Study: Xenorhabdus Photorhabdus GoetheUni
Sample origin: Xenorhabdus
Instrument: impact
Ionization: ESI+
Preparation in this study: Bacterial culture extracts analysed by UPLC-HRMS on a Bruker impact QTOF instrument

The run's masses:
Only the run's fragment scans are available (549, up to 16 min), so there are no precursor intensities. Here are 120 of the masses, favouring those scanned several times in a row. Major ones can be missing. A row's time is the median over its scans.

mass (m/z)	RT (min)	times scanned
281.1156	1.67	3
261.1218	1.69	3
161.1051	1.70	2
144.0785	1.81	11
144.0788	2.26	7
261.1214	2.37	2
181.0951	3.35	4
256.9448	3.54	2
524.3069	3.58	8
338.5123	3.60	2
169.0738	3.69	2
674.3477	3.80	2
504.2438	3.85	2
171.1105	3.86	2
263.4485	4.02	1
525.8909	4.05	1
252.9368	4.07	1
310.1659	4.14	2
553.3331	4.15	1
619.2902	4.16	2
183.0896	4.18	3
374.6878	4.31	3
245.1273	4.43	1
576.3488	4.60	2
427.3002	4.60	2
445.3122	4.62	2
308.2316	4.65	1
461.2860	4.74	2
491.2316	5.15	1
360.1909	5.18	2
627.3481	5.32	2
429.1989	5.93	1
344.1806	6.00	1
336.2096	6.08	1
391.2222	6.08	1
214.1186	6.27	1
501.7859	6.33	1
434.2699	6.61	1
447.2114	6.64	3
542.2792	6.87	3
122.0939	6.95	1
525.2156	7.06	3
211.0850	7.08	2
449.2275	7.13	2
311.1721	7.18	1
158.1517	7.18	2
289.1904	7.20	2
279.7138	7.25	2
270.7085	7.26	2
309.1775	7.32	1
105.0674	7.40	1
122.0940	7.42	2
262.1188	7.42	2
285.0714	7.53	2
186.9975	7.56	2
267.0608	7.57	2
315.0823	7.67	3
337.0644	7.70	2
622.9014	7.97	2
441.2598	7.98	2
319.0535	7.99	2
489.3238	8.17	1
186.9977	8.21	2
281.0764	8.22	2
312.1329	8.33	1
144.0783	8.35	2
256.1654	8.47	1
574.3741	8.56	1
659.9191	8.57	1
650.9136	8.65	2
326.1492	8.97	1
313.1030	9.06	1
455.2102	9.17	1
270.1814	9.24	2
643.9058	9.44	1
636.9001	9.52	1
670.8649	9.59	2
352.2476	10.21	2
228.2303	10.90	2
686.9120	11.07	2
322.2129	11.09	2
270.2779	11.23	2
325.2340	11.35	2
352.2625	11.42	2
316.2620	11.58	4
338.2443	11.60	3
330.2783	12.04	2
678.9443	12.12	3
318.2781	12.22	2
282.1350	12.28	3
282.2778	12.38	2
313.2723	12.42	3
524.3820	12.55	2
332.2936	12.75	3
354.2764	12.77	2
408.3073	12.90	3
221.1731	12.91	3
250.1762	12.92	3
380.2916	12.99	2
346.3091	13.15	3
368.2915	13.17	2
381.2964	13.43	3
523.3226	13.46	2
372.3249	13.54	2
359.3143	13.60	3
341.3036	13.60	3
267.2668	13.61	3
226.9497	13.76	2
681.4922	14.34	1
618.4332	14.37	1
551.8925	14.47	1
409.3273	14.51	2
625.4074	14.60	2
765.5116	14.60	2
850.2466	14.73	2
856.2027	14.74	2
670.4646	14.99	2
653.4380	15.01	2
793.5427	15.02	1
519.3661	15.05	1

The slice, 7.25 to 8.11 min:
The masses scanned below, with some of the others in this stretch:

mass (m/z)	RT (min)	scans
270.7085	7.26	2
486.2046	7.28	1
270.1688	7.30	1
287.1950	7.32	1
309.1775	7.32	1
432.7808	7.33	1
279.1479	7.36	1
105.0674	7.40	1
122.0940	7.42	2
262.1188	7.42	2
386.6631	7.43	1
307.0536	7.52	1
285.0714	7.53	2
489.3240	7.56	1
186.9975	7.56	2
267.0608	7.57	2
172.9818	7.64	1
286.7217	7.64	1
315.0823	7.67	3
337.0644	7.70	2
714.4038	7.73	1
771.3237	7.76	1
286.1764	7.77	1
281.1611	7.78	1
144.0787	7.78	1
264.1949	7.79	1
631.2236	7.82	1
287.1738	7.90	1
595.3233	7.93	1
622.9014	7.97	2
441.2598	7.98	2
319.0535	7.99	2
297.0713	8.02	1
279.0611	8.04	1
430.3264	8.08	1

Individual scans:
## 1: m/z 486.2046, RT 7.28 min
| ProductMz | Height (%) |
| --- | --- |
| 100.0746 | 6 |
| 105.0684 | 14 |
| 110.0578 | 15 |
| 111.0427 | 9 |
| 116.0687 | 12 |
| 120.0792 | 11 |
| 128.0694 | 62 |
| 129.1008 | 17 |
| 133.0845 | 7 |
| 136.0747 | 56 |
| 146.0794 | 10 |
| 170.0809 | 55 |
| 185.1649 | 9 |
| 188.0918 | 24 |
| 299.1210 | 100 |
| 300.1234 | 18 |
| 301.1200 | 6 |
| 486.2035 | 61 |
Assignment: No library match. No formula scored well. By mass alone: 146.0794 C6H12NO3+, 116.0687 C5H10NO2+.

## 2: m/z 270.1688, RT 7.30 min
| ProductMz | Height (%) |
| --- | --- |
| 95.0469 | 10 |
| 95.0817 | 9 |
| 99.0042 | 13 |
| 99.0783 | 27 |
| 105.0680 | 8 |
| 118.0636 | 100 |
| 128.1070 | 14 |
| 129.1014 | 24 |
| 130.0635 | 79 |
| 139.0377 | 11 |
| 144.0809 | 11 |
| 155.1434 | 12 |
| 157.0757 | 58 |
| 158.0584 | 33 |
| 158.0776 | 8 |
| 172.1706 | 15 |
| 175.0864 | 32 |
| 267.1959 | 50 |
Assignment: Tentative composition C14H24NO4+. Another ion of the same compound would help confirm this.
Assigned peaks:
  m/z 95.0469 C6H7O+
  m/z 99.0783 C6H11O+
  m/z 105.0680 C8H9+
  m/z 118.0636 C8H8N+
  m/z 128.1070 C7H14NO+
  m/z 130.0635 C9H8N+
  m/z 139.0377 C7H7O3+
  m/z 144.0809 C10H10N+
  m/z 155.1434 C10H19O+

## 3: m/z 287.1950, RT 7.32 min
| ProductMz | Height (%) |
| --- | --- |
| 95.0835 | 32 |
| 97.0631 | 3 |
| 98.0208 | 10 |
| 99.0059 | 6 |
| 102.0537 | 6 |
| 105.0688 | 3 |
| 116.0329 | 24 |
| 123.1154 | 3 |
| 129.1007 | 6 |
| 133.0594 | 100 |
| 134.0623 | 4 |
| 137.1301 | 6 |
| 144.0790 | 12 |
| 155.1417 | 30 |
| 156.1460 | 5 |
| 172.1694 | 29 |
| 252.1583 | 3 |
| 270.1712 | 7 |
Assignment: Tentative composition C14H27N2O4+. A better scan would help confirm this.
Assigned peaks:
  m/z 95.0835 C7H11+
  m/z 99.0059 C4H3O3+
  m/z 102.0537 C4H8NO2+
  m/z 116.0329 C4H6NO3+
  m/z 129.1007 C6H13N2O+
  m/z 133.0594 C4H9N2O3+
  m/z 137.1301 C10H17+
  m/z 144.0790 C10H10N+
  m/z 155.1417 C10H19O+
  m/z 172.1694 C10H22NO+

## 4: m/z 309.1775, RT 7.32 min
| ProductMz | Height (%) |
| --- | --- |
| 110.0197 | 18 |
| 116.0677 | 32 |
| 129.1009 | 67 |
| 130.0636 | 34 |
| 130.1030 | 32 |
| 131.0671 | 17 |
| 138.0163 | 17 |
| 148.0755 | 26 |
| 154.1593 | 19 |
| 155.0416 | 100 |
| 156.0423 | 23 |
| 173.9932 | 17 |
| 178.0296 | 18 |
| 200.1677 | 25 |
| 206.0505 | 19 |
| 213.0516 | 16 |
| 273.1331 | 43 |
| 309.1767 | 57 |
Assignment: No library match. No formula scored well. By mass alone: 154.1593 C10H20N+, 116.0677 C5H10NO2+.

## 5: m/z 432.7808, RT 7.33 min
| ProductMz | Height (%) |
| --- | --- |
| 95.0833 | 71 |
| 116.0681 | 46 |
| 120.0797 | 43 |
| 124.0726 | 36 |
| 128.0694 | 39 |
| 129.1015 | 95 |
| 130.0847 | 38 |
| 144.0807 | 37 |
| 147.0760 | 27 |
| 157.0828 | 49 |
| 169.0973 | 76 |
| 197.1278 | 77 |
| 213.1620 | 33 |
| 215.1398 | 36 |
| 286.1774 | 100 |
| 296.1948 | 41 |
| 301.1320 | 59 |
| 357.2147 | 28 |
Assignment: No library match. No formula scored well. By mass alone: 116.0681 C5H10NO2+.

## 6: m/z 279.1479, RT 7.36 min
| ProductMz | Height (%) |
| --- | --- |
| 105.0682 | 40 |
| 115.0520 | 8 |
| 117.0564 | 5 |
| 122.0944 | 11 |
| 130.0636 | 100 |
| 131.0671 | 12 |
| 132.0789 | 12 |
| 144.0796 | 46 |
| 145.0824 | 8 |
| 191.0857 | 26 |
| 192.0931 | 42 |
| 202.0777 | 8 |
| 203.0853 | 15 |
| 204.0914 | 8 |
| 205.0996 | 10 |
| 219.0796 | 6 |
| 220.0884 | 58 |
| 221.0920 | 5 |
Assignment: Likely formula C18H18N2O ([M+H]+, ion C18H19N2O+).
Chance of each structure for C18H18N2O [M+H]+:
  2-(1H-indol-3-yl)-N-(2-phenylethyl)acetamide, O=C(Cc1c[nH]c2ccccc12)NCCc1ccccc1 (in silico), p=0.16
  something else, p=0.84
Assigned peaks:
  m/z 105.0682 C8H9+
  m/z 115.0520 C9H7+
  m/z 122.0944 C8H12N+
  m/z 130.0636 C9H8N+
  m/z 132.0789 C9H10N+
  m/z 144.0796 C10H10N+
  m/z 191.0857 C15H11+
  m/z 203.0853 C16H11+
  m/z 205.0996 C16H13+
  m/z 219.0796 C16H11O+

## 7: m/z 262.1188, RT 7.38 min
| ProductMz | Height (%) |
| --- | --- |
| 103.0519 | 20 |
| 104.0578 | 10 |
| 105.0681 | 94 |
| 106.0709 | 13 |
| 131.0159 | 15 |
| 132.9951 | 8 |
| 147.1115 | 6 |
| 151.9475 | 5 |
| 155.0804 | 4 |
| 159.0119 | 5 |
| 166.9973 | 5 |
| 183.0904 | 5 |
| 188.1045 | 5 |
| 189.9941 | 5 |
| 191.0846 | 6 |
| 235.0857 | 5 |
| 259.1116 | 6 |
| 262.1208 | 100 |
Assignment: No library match. Tentative formulas, best first: C13H16N3O3+ 0.21.

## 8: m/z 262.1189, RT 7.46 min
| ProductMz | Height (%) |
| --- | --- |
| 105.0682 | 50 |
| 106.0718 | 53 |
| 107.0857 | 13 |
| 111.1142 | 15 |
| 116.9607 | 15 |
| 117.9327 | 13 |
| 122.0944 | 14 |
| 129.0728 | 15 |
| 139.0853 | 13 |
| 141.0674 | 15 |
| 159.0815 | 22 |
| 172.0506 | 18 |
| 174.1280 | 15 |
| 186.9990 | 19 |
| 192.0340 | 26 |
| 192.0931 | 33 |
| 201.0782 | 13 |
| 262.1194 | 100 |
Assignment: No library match. No formula scored well. By mass alone: 111.1142 C8H15+, 107.0857 C8H11+.

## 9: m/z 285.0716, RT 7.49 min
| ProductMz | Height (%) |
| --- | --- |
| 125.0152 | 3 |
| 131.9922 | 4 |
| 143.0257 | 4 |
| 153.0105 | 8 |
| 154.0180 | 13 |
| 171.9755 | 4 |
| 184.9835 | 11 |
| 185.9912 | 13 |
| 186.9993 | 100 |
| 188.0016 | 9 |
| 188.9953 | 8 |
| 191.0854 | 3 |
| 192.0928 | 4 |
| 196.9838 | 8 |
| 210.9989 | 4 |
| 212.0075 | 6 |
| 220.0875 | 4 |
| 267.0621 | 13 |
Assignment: Tentatively CCCCCC(=O)Nc1c2sscc-2n(C)c1=O (C12H16N2O2S2, [M+H]+).
Chance of each structure for C12H16N2O2S2 [M+H]+:
  CCCCCC(=O)Nc1c2sscc-2n(C)c1=O, p=0.65
  CCC(C)CC(=O)Nc1c2sscc-2n(C)c1=O, p=0.06
  something else, p=0.29
Assigned peaks:
  m/z 153.0105 C6H5N2OS+
  m/z 184.9835 C6H5N2OS2+
  m/z 186.9993 C6H7N2OS2+
  m/z 196.9838 C7H5N2OS2+
  m/z 267.0621 C12H15N2OS2+

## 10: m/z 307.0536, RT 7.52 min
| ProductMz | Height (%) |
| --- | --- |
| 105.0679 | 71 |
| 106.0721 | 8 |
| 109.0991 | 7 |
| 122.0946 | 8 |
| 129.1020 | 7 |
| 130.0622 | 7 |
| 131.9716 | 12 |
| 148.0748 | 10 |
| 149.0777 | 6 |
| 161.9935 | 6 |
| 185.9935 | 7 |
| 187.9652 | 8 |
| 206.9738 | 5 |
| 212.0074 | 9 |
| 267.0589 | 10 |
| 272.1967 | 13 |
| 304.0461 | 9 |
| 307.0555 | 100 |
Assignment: Comes out with scan 9, and together they fit one molecule, C12H16N2O2S2, as [M+H]+ there and [M+Na]+ here. Tentatively CCCCCC(=O)Nc1c2sscc-2n(C)c1=O (C12H16N2O2S2, [M+Na]+). Another ion of the same compound would help confirm this.
Assigned peaks:
  m/z 129.1020 C6H13N2O+
  m/z 148.0748 C9H10NO+

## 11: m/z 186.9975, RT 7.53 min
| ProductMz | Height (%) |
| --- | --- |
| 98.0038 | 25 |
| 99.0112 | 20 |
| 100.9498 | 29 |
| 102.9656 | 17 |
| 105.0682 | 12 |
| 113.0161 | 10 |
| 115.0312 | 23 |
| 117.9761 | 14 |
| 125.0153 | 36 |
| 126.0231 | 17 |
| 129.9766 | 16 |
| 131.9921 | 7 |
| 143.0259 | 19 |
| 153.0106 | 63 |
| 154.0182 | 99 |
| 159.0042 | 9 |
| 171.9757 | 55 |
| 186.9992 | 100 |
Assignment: Likely formula C6H6N2OS2 ([M+H]+, ion C6H7N2OS2+).
Assigned peaks:
  m/z 98.0038 C4H4NS+
  m/z 100.9498 C3HS2+
  m/z 102.9656 C3H3S2+
  m/z 113.0161 C4H5N2S+
  m/z 115.0312 C4H7N2S+
  m/z 117.9761 C3H4NS2+
  m/z 125.0153 C5H5N2S+
  m/z 129.9766 C4H4NS2+
  m/z 131.9921 C4H6NS2+
  m/z 143.0259 C5H7N2OS+
  m/z 153.0106 C6H5N2OS+
  m/z 159.0042 C5H7N2S2+
  m/z 186.9992 C6H7N2OS2+ precursor

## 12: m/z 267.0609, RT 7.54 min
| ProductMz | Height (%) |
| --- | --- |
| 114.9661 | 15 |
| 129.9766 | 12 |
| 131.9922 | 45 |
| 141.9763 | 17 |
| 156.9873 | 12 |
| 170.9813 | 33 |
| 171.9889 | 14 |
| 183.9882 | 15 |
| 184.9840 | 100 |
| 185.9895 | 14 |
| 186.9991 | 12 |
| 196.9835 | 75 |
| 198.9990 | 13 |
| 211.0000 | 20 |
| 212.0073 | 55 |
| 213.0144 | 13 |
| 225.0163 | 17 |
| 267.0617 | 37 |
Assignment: Elutes with scan 9, and the two masses fit one molecule, C12H16N2O2S2, as [M+H]+ there and [M+H-H2O]+ here. That would make the ion C12H15N2OS2+.
Assigned peaks:
  m/z 114.9661 C4H3S2+
  m/z 129.9766 C4H4NS2+
  m/z 131.9922 C4H6NS2+
  m/z 141.9763 C5H4NS2+
  m/z 156.9873 C5H5N2S2+
  m/z 183.9882 C7H6NOS2+
  m/z 184.9840 C6H5N2OS2+
  m/z 186.9991 C6H7N2OS2+
  m/z 196.9835 C7H5N2OS2+
  m/z 198.9990 C7H7N2OS2+
  m/z 213.0144 C8H9N2OS2+
  m/z 267.0617 C12H15N2OS2+ precursor

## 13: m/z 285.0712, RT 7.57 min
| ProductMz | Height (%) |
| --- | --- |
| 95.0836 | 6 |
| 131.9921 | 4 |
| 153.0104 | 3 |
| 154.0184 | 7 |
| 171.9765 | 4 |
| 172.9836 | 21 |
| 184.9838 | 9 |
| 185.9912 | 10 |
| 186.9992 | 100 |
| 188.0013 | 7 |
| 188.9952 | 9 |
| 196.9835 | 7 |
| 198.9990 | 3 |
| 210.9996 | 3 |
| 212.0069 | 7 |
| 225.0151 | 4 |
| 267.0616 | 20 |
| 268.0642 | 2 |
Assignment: Tentatively CCCCCC(=O)Nc1c2sscc-2n(C)c1=O (C12H16N2O2S2, [M+H]+).
Chance of each structure for C12H16N2O2S2 [M+H]+:
  CCCCCC(=O)Nc1c2sscc-2n(C)c1=O, p=0.65
  CCC(C)CC(=O)Nc1c2sscc-2n(C)c1=O, p=0.06
  something else, p=0.29
Assigned peaks:
  m/z 95.0836 C7H11+
  m/z 172.9836 C5H5N2OS2+
  m/z 184.9838 C6H5N2OS2+
  m/z 186.9992 C6H7N2OS2+
  m/z 196.9835 C7H5N2OS2+
  m/z 267.0616 C12H15N2OS2+

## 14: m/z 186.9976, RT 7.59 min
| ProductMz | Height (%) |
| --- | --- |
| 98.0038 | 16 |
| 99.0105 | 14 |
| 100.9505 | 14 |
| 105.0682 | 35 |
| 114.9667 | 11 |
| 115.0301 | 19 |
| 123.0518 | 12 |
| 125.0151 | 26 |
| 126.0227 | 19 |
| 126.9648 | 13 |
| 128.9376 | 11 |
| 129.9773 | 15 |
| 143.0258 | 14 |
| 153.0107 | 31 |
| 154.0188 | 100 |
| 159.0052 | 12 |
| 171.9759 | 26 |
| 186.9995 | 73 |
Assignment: Likely formula C6H6N2OS2 ([M+H]+, ion C6H7N2OS2+).
Assigned peaks:
  m/z 98.0038 C4H4NS+
  m/z 100.9505 C3HS2+
  m/z 114.9667 C4H3S2+
  m/z 115.0301 C4H7N2S+
  m/z 125.0151 C5H5N2S+
  m/z 126.9648 C5H3S2+
  m/z 129.9773 C4H4NS2+
  m/z 143.0258 C5H7N2OS+
  m/z 153.0107 C6H5N2OS+
  m/z 186.9995 C6H7N2OS2+ precursor

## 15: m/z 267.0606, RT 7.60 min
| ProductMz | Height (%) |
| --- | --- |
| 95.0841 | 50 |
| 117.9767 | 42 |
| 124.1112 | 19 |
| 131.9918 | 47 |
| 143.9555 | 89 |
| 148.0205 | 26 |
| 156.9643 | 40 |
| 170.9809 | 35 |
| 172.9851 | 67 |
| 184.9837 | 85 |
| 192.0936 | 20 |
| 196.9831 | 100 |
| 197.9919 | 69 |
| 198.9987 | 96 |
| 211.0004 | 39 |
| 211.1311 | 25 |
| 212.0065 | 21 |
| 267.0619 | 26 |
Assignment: Comes out with scan 9, and together they fit one molecule, C12H16N2O2S2, as [M+H]+ there and [M+H-H2O]+ here. The ion is then C12H15N2OS2+.
Assigned peaks:
  m/z 95.0841 C7H11+
  m/z 117.9767 C3H4NS2+
  m/z 131.9918 C4H6NS2+
  m/z 143.9555 C4H2NOS2+
  m/z 148.0205 C8H6NS+
  m/z 184.9837 C6H5N2OS2+
  m/z 196.9831 C7H5N2OS2+
  m/z 198.9987 C7H7N2OS2+
  m/z 267.0619 C12H15N2OS2+ precursor

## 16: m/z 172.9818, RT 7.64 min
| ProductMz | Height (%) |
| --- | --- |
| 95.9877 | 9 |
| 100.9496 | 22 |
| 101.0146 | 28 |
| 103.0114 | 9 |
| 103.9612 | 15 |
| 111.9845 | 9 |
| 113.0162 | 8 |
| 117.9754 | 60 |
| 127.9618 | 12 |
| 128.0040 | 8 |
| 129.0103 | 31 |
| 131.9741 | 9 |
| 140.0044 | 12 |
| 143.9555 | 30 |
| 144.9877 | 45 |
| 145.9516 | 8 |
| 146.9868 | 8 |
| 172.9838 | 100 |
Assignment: Likely formula C5H4N2OS2 ([M+H]+, ion C5H5N2OS2+).
Assigned peaks:
  m/z 95.9877 C4H2NS+
  m/z 100.9496 C3HS2+
  m/z 101.0146 C3H5N2S+
  m/z 103.9612 C2H2NS2+
  m/z 111.9845 C4H2NOS+
  m/z 113.0162 C4H5N2S+
  m/z 117.9754 C3H4NS2+
  m/z 127.9618 C4H2NS2+
  m/z 129.0103 C4H5N2OS+
  m/z 143.9555 C4H2NOS2+
  m/z 144.9877 C4H5N2S2+
  m/z 172.9838 C5H5N2OS2+ precursor

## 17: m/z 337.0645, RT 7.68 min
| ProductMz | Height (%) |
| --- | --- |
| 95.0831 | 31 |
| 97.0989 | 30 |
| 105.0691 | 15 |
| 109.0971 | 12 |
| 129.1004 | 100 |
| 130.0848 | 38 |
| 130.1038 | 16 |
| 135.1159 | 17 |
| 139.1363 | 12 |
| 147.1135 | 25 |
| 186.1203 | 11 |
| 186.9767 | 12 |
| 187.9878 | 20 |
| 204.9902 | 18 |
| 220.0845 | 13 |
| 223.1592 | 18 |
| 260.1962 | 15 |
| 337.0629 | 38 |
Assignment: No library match. No formula scored well. By mass alone: 97.0989 C7H13+.

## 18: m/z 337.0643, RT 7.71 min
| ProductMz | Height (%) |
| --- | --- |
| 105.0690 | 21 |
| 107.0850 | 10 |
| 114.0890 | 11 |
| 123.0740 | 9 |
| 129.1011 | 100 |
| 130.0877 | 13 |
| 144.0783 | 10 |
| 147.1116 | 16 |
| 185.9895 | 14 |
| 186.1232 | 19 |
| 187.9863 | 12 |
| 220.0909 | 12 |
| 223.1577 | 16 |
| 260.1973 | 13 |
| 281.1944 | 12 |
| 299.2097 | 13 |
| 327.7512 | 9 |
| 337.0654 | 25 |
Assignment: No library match. No formula scored well. By mass alone: 107.0850 C8H11+.

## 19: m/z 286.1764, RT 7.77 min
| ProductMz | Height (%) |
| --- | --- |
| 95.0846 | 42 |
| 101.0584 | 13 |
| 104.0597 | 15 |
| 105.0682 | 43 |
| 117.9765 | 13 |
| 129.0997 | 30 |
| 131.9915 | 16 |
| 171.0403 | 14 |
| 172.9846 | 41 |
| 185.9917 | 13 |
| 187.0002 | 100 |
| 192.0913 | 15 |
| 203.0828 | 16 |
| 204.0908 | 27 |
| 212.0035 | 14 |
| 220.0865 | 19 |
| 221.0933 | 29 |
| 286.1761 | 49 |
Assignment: Composition C16H25NNaO2+; not identified further. Another ion of the same compound would help confirm this. Much of the strong signal is not assigned to this ion.

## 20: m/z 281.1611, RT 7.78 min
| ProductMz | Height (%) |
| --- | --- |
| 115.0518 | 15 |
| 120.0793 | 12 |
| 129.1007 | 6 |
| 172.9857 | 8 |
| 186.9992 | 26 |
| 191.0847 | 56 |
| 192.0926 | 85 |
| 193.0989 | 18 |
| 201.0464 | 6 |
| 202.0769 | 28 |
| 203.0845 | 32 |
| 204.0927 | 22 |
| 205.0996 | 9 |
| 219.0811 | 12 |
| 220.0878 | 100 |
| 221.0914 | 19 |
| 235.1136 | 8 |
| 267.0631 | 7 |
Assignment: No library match. Tentative formulas, best first: C18H21N2O+ 0.25.

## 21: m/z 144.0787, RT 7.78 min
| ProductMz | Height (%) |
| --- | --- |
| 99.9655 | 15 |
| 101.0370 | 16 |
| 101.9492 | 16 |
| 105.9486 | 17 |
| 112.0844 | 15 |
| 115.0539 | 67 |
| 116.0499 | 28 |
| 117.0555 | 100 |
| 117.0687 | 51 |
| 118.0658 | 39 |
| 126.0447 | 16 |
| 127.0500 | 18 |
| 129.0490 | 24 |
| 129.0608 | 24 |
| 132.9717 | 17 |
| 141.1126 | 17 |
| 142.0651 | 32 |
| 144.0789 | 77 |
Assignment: Tentative composition C10H10N+.
Assigned peaks:
  m/z 101.0370 C8H5+
  m/z 115.0539 C9H7+
  m/z 116.0499 C8H6N+
  m/z 117.0687 C9H9+
  m/z 118.0658 C8H8N+
  m/z 144.0789 C10H10N+ precursor

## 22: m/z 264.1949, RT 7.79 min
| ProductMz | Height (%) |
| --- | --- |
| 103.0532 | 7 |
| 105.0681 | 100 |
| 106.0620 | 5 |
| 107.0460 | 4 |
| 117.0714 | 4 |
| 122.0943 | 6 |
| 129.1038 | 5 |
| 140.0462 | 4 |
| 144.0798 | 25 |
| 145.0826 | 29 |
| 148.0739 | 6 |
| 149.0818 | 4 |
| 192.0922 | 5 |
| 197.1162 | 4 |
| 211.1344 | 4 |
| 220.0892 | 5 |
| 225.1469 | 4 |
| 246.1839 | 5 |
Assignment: Likely formula C16H25NO2 ([M+H]+, ion C16H26NO2+).
Chance of each structure for C16H25NO2 [M+H]+:
  CCCCCC(O)CC(=O)NCCc1ccccc1 (in silico), p=0.13
  something else, p=0.87
Assigned peaks:
  m/z 103.0532 C8H7+
  m/z 105.0681 C8H9+
  m/z 122.0943 C8H12N+
  m/z 144.0798 C10H10N+
  m/z 148.0739 C9H10NO+
  m/z 246.1839 C16H24NO+

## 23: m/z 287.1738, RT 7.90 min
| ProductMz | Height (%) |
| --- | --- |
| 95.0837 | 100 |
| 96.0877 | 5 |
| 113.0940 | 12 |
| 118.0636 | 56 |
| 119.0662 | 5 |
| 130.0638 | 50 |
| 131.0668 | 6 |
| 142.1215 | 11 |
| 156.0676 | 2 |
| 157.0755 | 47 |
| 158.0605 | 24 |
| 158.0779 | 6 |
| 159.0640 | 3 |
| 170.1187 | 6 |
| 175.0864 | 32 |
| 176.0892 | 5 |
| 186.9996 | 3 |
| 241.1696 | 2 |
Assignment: Likely formula C17H22N2O2 ([M+H]+, ion C17H23N2O2+). Class: Indoles and derivatives.
Assigned peaks:
  m/z 95.0837 C7H11+
  m/z 113.0940 C7H13O+
  m/z 118.0636 C8H8N+
  m/z 130.0638 C9H8N+
  m/z 142.1215 C8H16NO+
  m/z 157.0755 C10H9N2+
  m/z 175.0864 C10H11N2O+

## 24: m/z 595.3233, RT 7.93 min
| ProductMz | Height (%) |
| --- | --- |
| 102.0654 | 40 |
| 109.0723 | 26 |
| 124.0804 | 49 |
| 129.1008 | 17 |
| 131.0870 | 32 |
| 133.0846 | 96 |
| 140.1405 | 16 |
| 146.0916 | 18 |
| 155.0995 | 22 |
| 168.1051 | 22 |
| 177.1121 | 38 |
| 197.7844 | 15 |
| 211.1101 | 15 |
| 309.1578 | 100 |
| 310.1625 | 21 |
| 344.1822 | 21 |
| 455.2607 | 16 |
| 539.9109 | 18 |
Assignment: Appears at about the same time as scan 23, and together they fit one molecule, C17H22N2O2, as [M+H]+ there and [2M+Na]+ here. Without that clue: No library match. No formula scored well. By mass alone: 140.1405 C9H18N+.

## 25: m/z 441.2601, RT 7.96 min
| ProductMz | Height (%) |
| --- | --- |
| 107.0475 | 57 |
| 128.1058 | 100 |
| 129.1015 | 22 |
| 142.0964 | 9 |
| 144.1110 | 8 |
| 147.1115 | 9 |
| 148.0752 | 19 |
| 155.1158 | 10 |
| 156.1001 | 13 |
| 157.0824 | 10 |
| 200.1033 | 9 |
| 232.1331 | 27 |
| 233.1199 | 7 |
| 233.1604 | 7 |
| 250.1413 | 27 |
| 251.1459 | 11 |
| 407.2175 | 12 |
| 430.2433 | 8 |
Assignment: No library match. No formula scored well.

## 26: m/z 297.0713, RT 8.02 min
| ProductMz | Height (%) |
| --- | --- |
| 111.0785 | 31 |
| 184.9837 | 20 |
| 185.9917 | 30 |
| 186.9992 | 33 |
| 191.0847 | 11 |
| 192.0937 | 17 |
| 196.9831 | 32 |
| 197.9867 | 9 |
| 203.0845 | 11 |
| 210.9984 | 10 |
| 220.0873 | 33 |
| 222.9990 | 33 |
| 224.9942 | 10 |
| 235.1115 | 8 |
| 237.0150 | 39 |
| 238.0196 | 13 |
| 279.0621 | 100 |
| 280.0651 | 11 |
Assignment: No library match. Tentative formulas, best first: C13H17N2O2S2+ 0.40.

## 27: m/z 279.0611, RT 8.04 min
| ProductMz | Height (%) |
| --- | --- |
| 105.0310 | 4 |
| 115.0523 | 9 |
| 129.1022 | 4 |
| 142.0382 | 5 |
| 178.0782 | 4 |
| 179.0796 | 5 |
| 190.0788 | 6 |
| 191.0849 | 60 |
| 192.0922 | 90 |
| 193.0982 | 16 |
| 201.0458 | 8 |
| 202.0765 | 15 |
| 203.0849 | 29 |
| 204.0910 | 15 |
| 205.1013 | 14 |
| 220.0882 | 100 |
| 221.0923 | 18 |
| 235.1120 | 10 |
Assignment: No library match. Tentative formulas, best first: C15H16ClOS+ 0.09.

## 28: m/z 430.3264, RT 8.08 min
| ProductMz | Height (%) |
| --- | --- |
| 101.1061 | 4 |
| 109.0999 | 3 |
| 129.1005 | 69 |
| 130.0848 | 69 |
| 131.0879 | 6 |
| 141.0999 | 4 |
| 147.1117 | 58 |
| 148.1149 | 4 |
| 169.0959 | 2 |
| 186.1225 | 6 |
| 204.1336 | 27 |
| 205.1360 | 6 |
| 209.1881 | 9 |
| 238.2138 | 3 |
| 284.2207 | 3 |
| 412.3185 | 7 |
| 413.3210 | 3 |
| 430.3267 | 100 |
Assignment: Likely formula C22H43N3O5 ([M+H]+, ion C22H44N3O5+). Class: Polypeptides.
Chance of each structure for C22H43N3O5 [M+H]+:
  CCCCCCCCCCCC(O)CC(=O)NCC(=O)NC(CCCCN)C(=O)O (in silico), p=0.22
  something else, p=0.78
Assigned peaks:
  m/z 101.1061 C5H13N2+
  m/z 109.0999 C8H13+
  m/z 129.1005 C6H13N2O+
  m/z 130.0848 C6H12NO2+
  m/z 141.0999 C7H13N2O+
  m/z 147.1117 C6H15N2O2+
  m/z 186.1225 C8H16N3O2+
  m/z 204.1336 C8H18N3O3+
  m/z 209.1881 C14H25O+
  m/z 238.2138 C15H28NO+
  m/z 430.3267 C22H44N3O5+ precursor

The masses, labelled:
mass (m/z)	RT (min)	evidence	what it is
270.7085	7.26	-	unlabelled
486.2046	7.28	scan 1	unlabelled
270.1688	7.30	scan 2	tentatively C14H24NO4+
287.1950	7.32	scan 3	tentatively C14H27N2O4+
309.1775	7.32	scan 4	unlabelled
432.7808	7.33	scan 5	unlabelled
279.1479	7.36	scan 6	probably C18H18N2O [M+H]+
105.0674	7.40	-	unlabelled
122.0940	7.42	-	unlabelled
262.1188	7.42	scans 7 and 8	unlabelled
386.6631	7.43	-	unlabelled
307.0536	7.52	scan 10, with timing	probably [M+Na]+ of the molecule that gives 285.0714 (tentatively CCCCCC(=O)Nc1c2sscc-2n(C)c1=O)
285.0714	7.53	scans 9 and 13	tentatively CCCCCC(=O)Nc1c2sscc-2n(C)c1=O, C12H16N2O2S2 [M+H]+
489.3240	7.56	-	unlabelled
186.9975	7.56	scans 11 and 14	probably C6H6N2OS2 [M+H]+
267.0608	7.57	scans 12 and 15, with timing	probably [M+H-H2O]+ of the molecule that gives 285.0714 (tentatively CCCCCC(=O)Nc1c2sscc-2n(C)c1=O)
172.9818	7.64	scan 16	probably C5H4N2OS2 [M+H]+
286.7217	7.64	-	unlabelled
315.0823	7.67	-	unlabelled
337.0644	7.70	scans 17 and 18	unlabelled
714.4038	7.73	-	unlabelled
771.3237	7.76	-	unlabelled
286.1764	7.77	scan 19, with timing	probably [M+Na]+ of the molecule that gives 264.1949 (C16H25NO2)
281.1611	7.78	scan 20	unlabelled
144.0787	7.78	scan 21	tentatively C10H10N+
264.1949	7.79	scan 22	probably C16H25NO2 [M+H]+
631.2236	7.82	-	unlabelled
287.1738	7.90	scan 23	probably C17H22N2O2 [M+H]+
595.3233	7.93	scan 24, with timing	probably [2M+Na]+ of the molecule that gives 287.1738 (C17H22N2O2)
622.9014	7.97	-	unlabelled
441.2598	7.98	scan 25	unlabelled
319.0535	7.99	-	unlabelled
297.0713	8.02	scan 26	unlabelled
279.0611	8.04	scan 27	unlabelled
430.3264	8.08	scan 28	probably C22H43N3O5 [M+H]+

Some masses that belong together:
- At 7.53 min, 3 masses probably come from one molecule, tentatively CCCCCC(=O)Nc1c2sscc-2n(C)c1=O (C12H16N2O2S2): 285.0714 [M+H]+, 307.0536 [M+Na]+ and 267.0608 [M+H-H2O]+.
- At 7.79 min, 2 masses probably come from one molecule, C16H25NO2: 264.1949 [M+H]+ and 286.1764 [M+Na]+.
- At 7.90 min, 2 masses probably come from one molecule, C17H22N2O2: 287.1738 [M+H]+ and 595.3233 [2M+Na]+.